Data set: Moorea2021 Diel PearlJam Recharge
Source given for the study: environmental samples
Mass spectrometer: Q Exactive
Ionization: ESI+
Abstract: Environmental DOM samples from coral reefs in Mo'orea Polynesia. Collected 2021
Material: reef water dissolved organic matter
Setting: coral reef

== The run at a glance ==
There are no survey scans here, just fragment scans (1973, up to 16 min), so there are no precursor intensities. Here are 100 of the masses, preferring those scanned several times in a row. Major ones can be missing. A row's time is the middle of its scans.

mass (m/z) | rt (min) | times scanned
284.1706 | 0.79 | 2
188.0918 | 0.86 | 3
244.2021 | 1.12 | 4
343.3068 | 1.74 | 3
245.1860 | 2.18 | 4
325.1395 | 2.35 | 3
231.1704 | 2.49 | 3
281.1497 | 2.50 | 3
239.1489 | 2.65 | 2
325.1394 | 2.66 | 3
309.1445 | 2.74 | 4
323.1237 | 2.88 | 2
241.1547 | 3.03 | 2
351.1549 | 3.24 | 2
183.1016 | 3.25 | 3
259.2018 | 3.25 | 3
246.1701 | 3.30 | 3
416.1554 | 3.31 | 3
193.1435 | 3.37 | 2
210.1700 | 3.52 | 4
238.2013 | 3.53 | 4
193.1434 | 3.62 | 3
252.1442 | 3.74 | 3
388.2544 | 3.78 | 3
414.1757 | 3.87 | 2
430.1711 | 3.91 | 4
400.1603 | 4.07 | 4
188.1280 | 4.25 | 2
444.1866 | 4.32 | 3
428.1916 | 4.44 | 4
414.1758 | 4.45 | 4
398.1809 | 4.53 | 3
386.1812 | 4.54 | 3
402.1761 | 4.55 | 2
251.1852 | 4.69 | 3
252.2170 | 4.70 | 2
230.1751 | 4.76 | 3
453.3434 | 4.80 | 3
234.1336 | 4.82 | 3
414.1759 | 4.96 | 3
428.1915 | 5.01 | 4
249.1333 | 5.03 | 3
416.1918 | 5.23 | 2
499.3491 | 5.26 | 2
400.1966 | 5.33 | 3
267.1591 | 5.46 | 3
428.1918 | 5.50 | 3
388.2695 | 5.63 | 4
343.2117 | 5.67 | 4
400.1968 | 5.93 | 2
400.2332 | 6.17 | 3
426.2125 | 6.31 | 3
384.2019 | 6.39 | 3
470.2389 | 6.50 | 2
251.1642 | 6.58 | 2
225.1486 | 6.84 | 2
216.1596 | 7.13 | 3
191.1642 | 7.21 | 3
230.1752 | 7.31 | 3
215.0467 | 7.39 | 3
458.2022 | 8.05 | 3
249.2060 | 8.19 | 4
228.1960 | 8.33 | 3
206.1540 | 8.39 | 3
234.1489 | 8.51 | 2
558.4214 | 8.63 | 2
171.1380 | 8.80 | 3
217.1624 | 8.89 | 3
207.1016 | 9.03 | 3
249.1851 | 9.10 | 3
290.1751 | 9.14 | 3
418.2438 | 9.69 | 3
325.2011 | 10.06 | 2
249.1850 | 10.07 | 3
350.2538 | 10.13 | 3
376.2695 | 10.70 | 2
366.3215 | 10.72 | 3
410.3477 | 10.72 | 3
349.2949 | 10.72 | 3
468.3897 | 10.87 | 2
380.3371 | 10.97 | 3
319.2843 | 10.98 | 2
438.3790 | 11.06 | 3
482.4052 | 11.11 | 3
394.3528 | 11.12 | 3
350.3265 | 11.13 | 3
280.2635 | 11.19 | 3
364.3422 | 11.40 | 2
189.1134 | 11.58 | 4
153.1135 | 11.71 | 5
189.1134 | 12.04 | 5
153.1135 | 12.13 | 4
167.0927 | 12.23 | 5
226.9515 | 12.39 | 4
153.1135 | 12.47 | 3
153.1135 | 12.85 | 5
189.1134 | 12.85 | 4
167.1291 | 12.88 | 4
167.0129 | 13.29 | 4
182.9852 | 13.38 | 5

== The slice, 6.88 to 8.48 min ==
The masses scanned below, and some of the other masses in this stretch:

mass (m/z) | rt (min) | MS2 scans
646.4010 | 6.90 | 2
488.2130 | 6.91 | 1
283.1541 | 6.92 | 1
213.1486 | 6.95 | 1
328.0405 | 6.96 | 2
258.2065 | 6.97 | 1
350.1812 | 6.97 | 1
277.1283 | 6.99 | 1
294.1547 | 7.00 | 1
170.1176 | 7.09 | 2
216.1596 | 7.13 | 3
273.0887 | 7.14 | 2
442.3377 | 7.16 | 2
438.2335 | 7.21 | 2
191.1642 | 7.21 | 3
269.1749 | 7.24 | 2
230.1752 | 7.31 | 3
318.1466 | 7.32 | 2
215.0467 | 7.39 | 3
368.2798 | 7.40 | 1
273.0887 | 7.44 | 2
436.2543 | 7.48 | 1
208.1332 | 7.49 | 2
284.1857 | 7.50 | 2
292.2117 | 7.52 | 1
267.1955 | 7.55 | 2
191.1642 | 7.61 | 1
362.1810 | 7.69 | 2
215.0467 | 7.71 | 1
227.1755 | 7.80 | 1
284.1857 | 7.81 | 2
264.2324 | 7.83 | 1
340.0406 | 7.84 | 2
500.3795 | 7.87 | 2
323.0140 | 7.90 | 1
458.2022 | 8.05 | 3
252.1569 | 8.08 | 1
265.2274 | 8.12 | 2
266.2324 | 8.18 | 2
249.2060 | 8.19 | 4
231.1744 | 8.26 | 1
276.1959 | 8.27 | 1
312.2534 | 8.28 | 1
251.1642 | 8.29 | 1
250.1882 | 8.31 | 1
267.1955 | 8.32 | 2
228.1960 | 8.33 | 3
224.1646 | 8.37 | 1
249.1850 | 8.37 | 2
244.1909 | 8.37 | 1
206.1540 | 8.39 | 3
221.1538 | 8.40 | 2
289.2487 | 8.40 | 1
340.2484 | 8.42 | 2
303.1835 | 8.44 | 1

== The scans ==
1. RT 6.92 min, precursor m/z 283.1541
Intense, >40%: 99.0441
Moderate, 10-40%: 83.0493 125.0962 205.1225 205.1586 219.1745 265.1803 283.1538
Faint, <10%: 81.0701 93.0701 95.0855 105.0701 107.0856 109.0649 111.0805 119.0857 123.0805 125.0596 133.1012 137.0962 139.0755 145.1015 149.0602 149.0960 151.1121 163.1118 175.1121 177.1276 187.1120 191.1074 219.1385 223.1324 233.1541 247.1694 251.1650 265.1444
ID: The ion is C15H23O5+.
Assigned peaks:
  283.1538 = C15H23O5+ precursor
  223.1324 = C13H19O3+
  205.1586 = C14H21O+
  205.1225 = C13H17O2+
  163.1118 = C11H15O+
  149.0960 = C10H13O+
  149.0602 = C9H9O2+
  139.0755 = C8H11O2+
  137.0962 = C9H13O+
  133.1012 = C10H13+
  125.0962 = C8H13O+
  123.0805 = C8H11O+
  111.0805 = C7H11O+
  109.0649 = C7H9O+
  107.0856 = C8H11+
  105.0701 = C8H9+
  99.0441 = C5H7O2+
  95.0855 = C7H11+
  93.0701 = C7H9+
  83.0493 = C5H7O+

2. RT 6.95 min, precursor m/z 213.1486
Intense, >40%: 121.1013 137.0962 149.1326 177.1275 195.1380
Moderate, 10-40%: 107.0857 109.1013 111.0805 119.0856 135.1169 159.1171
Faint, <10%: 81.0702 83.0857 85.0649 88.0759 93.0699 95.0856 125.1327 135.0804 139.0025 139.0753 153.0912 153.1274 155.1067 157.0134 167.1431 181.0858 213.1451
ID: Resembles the [M+H]+ spectrum of Loliolide (CC1(C)CC(O)CC2(C)OC(=O)C=C12, m/z 197.1172); the precursor differs by +CH4. Ion C12H21O3+, neutral C12H20O3. The link is tentative.
Assigned peaks:
  195.1380 = C12H19O2+
  177.1275 = C12H17O+
  167.1431 = C11H19O+
  159.1171 = C12H15+
  153.1274 = C10H17O+
  153.0912 = C9H13O2+
  149.1326 = C11H17+
  139.0753 = C8H11O2+
  137.0962 = C9H13O+
  135.1169 = C10H15+
  135.0804 = C9H11O+
  125.1327 = C9H17+
  121.1013 = C9H13+
  119.0856 = C9H11+
  111.0805 = C7H11O+
  109.1013 = C8H13+
  107.0857 = C8H11+
  95.0856 = C7H11+
  93.0699 = C7H9+
  81.0702 = C6H9+

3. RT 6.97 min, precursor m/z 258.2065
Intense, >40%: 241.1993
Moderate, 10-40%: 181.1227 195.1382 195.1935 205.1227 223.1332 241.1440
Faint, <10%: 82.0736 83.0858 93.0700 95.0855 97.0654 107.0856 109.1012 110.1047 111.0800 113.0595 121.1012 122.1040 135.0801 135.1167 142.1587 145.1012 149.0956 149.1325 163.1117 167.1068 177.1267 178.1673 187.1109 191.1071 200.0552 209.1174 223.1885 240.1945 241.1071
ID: Tentative composition C14H28NO3+. Much of the strong signal is not assigned to this ion.

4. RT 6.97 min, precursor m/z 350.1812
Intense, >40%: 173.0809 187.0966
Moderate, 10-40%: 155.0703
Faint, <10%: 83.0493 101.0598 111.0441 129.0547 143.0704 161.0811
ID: Likely formula C15H24O8 ([M+NH4]+, ion C15H28NO8+). Class: Carboxylic acids and derivatives.
Assigned peaks:
  187.0966 = C9H15O4+
  173.0809 = C8H13O4+
  155.0703 = C8H11O3+
  111.0441 = C6H7O2+

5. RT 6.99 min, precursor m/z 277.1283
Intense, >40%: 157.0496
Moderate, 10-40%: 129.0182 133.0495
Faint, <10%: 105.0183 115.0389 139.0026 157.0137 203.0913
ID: Neutral formula C12H20O7 ([M+H]+); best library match Triethyl citrate, SMILES CCOC(=O)CC(O)(CC(=O)OCC)C(=O)OCC.
Assigned peaks:
  203.0913 = C9H15O5+
  157.0496 = C7H9O4+
  133.0495 = C5H9O4+
  129.0182 = C5H5O4+
  115.0389 = C5H7O3+
  105.0183 = C3H5O4+

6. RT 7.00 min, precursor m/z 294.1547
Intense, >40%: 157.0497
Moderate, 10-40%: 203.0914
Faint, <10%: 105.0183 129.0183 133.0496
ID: Comes out with scan 5, and together they fit one molecule, C12H20O7, as [M+H]+ there and [M+NH4]+ here. C12H20O7, seen as [M+NH4]+. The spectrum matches Triethyl citrate, CCOC(=O)CC(O)(CC(=O)OCC)C(=O)OCC (MSI level 2).
Assigned peaks:
  203.0914 = C9H15O5+
  157.0497 = C7H9O4+
  133.0496 = C5H9O4+
  129.0183 = C5H5O4+
  105.0183 = C3H5O4+

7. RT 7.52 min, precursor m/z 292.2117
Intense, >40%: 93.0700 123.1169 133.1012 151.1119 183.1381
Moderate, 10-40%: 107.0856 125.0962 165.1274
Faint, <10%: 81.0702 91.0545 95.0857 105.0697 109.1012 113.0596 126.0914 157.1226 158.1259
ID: Likely formula C14H26O5 ([M+NH4]+, ion C14H30NO5+).
Assigned peaks:
  183.1381 = C11H19O2+
  165.1274 = C11H17O+
  151.1119 = C10H15O+
  133.1012 = C10H13+
  125.0962 = C8H13O+
  123.1169 = C9H15+
  113.0596 = C6H9O2+
  109.1012 = C8H13+
  107.0856 = C8H11+
  93.0700 = C7H9+
  81.0702 = C6H9+

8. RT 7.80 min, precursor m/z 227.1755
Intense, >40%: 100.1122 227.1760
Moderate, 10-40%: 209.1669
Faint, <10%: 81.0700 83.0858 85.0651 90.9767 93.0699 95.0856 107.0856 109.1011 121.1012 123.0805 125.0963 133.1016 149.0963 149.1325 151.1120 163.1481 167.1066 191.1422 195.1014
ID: The ion is C12H23N2O2+.
Assigned peaks:
  227.1760 = C12H23N2O2+ precursor
  121.1012 = C9H13+
  107.0856 = C8H11+
  100.1122 = C6H14N+
  83.0858 = C6H11+

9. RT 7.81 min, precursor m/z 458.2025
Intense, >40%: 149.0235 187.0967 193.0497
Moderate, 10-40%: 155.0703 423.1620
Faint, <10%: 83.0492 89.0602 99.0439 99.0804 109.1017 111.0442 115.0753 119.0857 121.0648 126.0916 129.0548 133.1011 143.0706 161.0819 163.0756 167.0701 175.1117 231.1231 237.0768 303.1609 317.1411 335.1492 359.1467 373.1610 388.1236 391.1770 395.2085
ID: Likely formula C21H28O10 ([M+NH4]+, ion C21H32NO10+). Class: Carboxylic acids and derivatives.
Assigned peaks:
  237.0768 = C12H13O5+
  231.1231 = C11H19O5+
  193.0497 = C10H9O4+
  187.0967 = C9H15O4+
  155.0703 = C8H11O3+
  149.0235 = C8H5O3+
  111.0442 = C6H7O2+

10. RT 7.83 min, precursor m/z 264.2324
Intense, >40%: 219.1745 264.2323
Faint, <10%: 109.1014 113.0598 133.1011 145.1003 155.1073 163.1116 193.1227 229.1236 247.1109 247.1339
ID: The ion is C17H30NO+. A better scan would help confirm this.
Assigned peaks:
  264.2323 = C17H30NO+ precursor
  219.1745 = C15H23O+

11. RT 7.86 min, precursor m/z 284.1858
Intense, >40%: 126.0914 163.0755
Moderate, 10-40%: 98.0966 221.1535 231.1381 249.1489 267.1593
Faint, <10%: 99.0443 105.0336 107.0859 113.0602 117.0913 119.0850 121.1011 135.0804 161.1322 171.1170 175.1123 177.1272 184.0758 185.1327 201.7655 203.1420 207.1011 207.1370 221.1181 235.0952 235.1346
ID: The ion is C15H26NO4+.
Assigned peaks:
  267.1593 = C15H23O4+
  249.1489 = C15H21O3+
  231.1381 = C15H19O2+
  221.1535 = C14H21O2+
  221.1181 = C13H17O3+
  207.1011 = C12H15O3+
  185.1327 = C14H17+
  177.1272 = C12H17O+
  175.1123 = C12H15O+
  171.1170 = C13H15+
  161.1322 = C12H17+
  135.0804 = C9H11O+
  121.1011 = C9H13+
  119.0850 = C9H11+
  117.0913 = C6H13O2+
  113.0602 = C6H9O2+
  107.0859 = C8H11+
  105.0336 = C7H5O+
  99.0443 = C5H7O2+

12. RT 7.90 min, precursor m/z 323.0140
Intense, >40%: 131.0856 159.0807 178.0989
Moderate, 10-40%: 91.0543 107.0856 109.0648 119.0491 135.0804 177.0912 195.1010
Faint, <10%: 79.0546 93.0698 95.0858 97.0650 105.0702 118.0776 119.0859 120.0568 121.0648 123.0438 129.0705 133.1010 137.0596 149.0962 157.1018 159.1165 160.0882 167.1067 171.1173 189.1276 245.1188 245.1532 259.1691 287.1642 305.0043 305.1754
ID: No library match. No confident formula. Fragments with one fitting formula: 121.0648 C8H9O+, 109.0648 C7H9O+, 107.0856 C8H11+, 93.0698 C7H9+, 91.0543 C7H7+.

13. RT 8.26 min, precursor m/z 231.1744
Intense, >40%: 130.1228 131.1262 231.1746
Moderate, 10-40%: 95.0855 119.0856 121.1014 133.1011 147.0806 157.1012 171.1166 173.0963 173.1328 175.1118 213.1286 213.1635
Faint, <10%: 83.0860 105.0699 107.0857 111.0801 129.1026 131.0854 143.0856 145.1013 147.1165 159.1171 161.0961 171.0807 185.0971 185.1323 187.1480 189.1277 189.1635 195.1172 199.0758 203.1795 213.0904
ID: The ion is C16H23O+.
Assigned peaks:
  231.1746 = C16H23O+ precursor
  213.1635 = C16H21+
  203.1795 = C15H23+
  189.1635 = C14H21+
  189.1277 = C13H17O+
  187.1480 = C14H19+
  185.1323 = C14H17+
  175.1118 = C12H15O+
  173.1328 = C13H17+
  173.0963 = C12H13O+
  171.1166 = C13H15+
  161.0961 = C11H13O+
  159.1171 = C12H15+
  157.1012 = C12H13+
  147.1165 = C11H15+
  147.0806 = C10H11O+
  145.1013 = C11H13+
  143.0856 = C11H11+
  133.1011 = C10H13+
  131.0854 = C10H11+
  121.1014 = C9H13+
  119.0856 = C9H11+
  111.0801 = C7H11O+
  107.0857 = C8H11+
  105.0699 = C8H9+
  95.0855 = C7H11+
  83.0860 = C6H11+

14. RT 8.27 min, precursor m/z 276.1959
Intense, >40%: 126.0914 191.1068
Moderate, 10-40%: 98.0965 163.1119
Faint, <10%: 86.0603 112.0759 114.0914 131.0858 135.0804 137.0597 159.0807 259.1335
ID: Tentative composition C17H26NO2+.
Assigned peaks:
  191.1068 = C12H15O2+
  163.1119 = C11H15O+
  135.0804 = C9H11O+
  126.0914 = C7H12NO+
  114.0914 = C6H12NO+
  112.0759 = C6H10NO+
  98.0965 = C6H12N+
  86.0603 = C4H8NO+

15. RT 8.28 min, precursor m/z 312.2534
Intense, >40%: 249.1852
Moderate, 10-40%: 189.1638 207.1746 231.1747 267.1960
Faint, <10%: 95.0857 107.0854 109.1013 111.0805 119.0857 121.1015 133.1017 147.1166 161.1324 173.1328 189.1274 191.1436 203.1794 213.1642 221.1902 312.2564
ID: Likely formula C18H30O3 ([M+NH4]+, ion C18H34NO3+).
Assigned peaks:
  312.2564 = C18H34NO3+ precursor
  267.1960 = C16H27O3+
  249.1852 = C16H25O2+
  231.1747 = C16H23O+
  213.1642 = C16H21+
  207.1746 = C14H23O+
  133.1017 = C10H13+
  119.0857 = C9H11+

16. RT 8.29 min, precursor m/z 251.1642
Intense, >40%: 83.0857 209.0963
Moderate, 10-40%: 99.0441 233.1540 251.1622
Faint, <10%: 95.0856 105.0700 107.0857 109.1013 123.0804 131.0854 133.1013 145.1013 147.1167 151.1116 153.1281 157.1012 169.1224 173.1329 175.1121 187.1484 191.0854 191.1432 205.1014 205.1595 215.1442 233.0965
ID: Likely formula C15H22O3 ([M+H]+, ion C15H23O3+).
Assigned peaks:
  251.1622 = C15H23O3+ precursor
  233.1540 = C15H21O2+
  191.1432 = C13H19O+
  175.1121 = C12H15O+
  169.1224 = C10H17O2+
  151.1116 = C10H15O+
  133.1013 = C10H13+
  109.1013 = C8H13+
  107.0857 = C8H11+
  99.0441 = C5H7O2+
  83.0857 = C6H11+

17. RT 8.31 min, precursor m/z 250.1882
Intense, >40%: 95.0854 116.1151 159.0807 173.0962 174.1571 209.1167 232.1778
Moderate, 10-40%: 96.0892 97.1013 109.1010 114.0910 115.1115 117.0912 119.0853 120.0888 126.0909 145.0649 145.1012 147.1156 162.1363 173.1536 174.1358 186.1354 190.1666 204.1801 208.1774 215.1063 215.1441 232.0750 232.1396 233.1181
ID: Tentative composition C16H25O2+. The selected precursor is its M+1 isotope peak.

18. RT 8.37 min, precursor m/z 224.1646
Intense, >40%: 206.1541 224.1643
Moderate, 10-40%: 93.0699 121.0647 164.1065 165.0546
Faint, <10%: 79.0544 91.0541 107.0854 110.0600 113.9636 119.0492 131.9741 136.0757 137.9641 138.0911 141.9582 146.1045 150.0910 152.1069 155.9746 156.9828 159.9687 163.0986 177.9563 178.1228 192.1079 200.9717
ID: Likely formula C13H21NO2 ([M+H]+, ion C13H22NO2+).
Assigned peaks:
  224.1643 = C13H22NO2+ precursor
  206.1541 = C13H20NO+
  178.1228 = C11H16NO+
  164.1065 = C10H14NO+
  152.1069 = C9H14NO+
  150.0910 = C9H12NO+
  138.0911 = C8H12NO+
  136.0757 = C8H10NO+
  121.0647 = C8H9O+
  119.0492 = C8H7O+
  110.0600 = C6H8NO+
  107.0854 = C8H11+
  93.0699 = C7H9+
  91.0541 = C7H7+
  79.0544 = C6H7+

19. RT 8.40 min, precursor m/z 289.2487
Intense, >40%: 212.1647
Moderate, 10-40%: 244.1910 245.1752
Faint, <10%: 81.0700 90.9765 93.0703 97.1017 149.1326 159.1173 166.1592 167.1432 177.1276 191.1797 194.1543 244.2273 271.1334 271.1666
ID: Tentative composition C15H33N2O3+.
Assigned peaks:
  244.1910 = C13H26NO3+
  212.1647 = C12H22NO2+
  194.1543 = C12H20NO+
  149.1326 = C11H17+

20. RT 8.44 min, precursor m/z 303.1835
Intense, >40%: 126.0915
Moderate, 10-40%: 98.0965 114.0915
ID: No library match. No confident formula. Fragments with one fitting formula: 126.0915 C7H12NO+, 114.0915 C6H12NO+, 98.0965 C6H12N+.

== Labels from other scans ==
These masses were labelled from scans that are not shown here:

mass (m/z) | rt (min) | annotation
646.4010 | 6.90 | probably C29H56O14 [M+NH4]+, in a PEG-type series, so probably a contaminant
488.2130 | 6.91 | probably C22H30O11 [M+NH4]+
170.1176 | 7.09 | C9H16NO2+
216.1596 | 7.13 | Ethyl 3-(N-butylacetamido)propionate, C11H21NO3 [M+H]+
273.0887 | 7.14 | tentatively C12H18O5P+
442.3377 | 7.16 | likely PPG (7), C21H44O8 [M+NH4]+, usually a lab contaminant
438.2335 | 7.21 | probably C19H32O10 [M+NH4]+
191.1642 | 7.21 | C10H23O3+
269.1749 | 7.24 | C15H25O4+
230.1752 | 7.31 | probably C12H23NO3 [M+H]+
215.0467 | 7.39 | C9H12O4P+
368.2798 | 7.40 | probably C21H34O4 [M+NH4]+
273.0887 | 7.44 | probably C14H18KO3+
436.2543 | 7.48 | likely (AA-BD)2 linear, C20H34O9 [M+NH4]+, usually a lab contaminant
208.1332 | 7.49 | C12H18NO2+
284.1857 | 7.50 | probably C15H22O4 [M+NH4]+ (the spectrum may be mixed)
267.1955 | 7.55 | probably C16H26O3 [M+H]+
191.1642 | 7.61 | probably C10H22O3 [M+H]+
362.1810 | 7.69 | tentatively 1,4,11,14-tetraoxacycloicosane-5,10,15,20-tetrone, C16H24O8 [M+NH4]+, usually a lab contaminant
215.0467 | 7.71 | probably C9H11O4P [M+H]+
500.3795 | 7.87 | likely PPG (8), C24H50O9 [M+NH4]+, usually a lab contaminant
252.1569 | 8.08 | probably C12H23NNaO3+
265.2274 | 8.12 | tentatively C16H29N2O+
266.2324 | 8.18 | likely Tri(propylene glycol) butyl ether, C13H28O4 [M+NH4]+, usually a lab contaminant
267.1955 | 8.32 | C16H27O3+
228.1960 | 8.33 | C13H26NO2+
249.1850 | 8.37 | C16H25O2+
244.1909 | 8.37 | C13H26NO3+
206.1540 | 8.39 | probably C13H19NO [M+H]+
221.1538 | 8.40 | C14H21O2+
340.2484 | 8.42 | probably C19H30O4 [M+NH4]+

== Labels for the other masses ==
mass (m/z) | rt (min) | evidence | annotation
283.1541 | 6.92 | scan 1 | C15H23O5+
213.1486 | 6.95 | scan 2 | probably C12H20O3 [M+H]+
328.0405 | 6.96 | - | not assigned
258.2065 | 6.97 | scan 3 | tentatively C14H28NO3+ (the spectrum may be mixed)
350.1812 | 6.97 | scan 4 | probably C15H24O8 [M+NH4]+
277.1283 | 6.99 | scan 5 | putatively Triethyl citrate, C12H20O7 [M+H]+, usually a lab contaminant
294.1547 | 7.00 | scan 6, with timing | probably [M+NH4]+ of the molecule that gives 277.1283 (putatively Triethyl citrate), usually a lab contaminant
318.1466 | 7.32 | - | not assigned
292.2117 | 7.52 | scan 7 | probably C14H26O5 [M+NH4]+
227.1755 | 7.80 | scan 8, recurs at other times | C12H23N2O2+ (perhaps background, or a peak's tail)
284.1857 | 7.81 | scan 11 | C15H26NO4+
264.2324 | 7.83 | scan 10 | probably C17H30NO+
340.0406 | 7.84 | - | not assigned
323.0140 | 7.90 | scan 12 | not assigned
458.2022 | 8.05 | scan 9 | probably C21H28O10 [M+NH4]+
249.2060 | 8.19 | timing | probably [M+H]+ of the molecule that gives 266.2324 (likely Tri(propylene glycol) butyl ether), usually a lab contaminant
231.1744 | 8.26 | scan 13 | C16H23O+
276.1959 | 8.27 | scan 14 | tentatively C17H26NO2+
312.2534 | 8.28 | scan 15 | probably C18H30O3 [M+NH4]+
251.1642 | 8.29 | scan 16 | probably C15H22O3 [M+H]+
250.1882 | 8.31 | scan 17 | perhaps an isotope peak of C16H25O2+
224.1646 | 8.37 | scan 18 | probably C13H21NO2 [M+H]+
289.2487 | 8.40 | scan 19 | tentatively C15H33N2O3+
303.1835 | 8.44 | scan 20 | not assigned

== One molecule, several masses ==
- At 6.99 min, 2 masses probably come from one molecule, putatively Triethyl citrate (C12H20O7), usually a lab contaminant: 277.1283 [M+H]+ and 294.1547 [M+NH4]+.
- At 8.18 min, 2 masses probably come from one molecule, likely Tri(propylene glycol) butyl ether (C13H28O4), usually a lab contaminant: 266.2324 [M+NH4]+ and 249.2060 [M+H]+.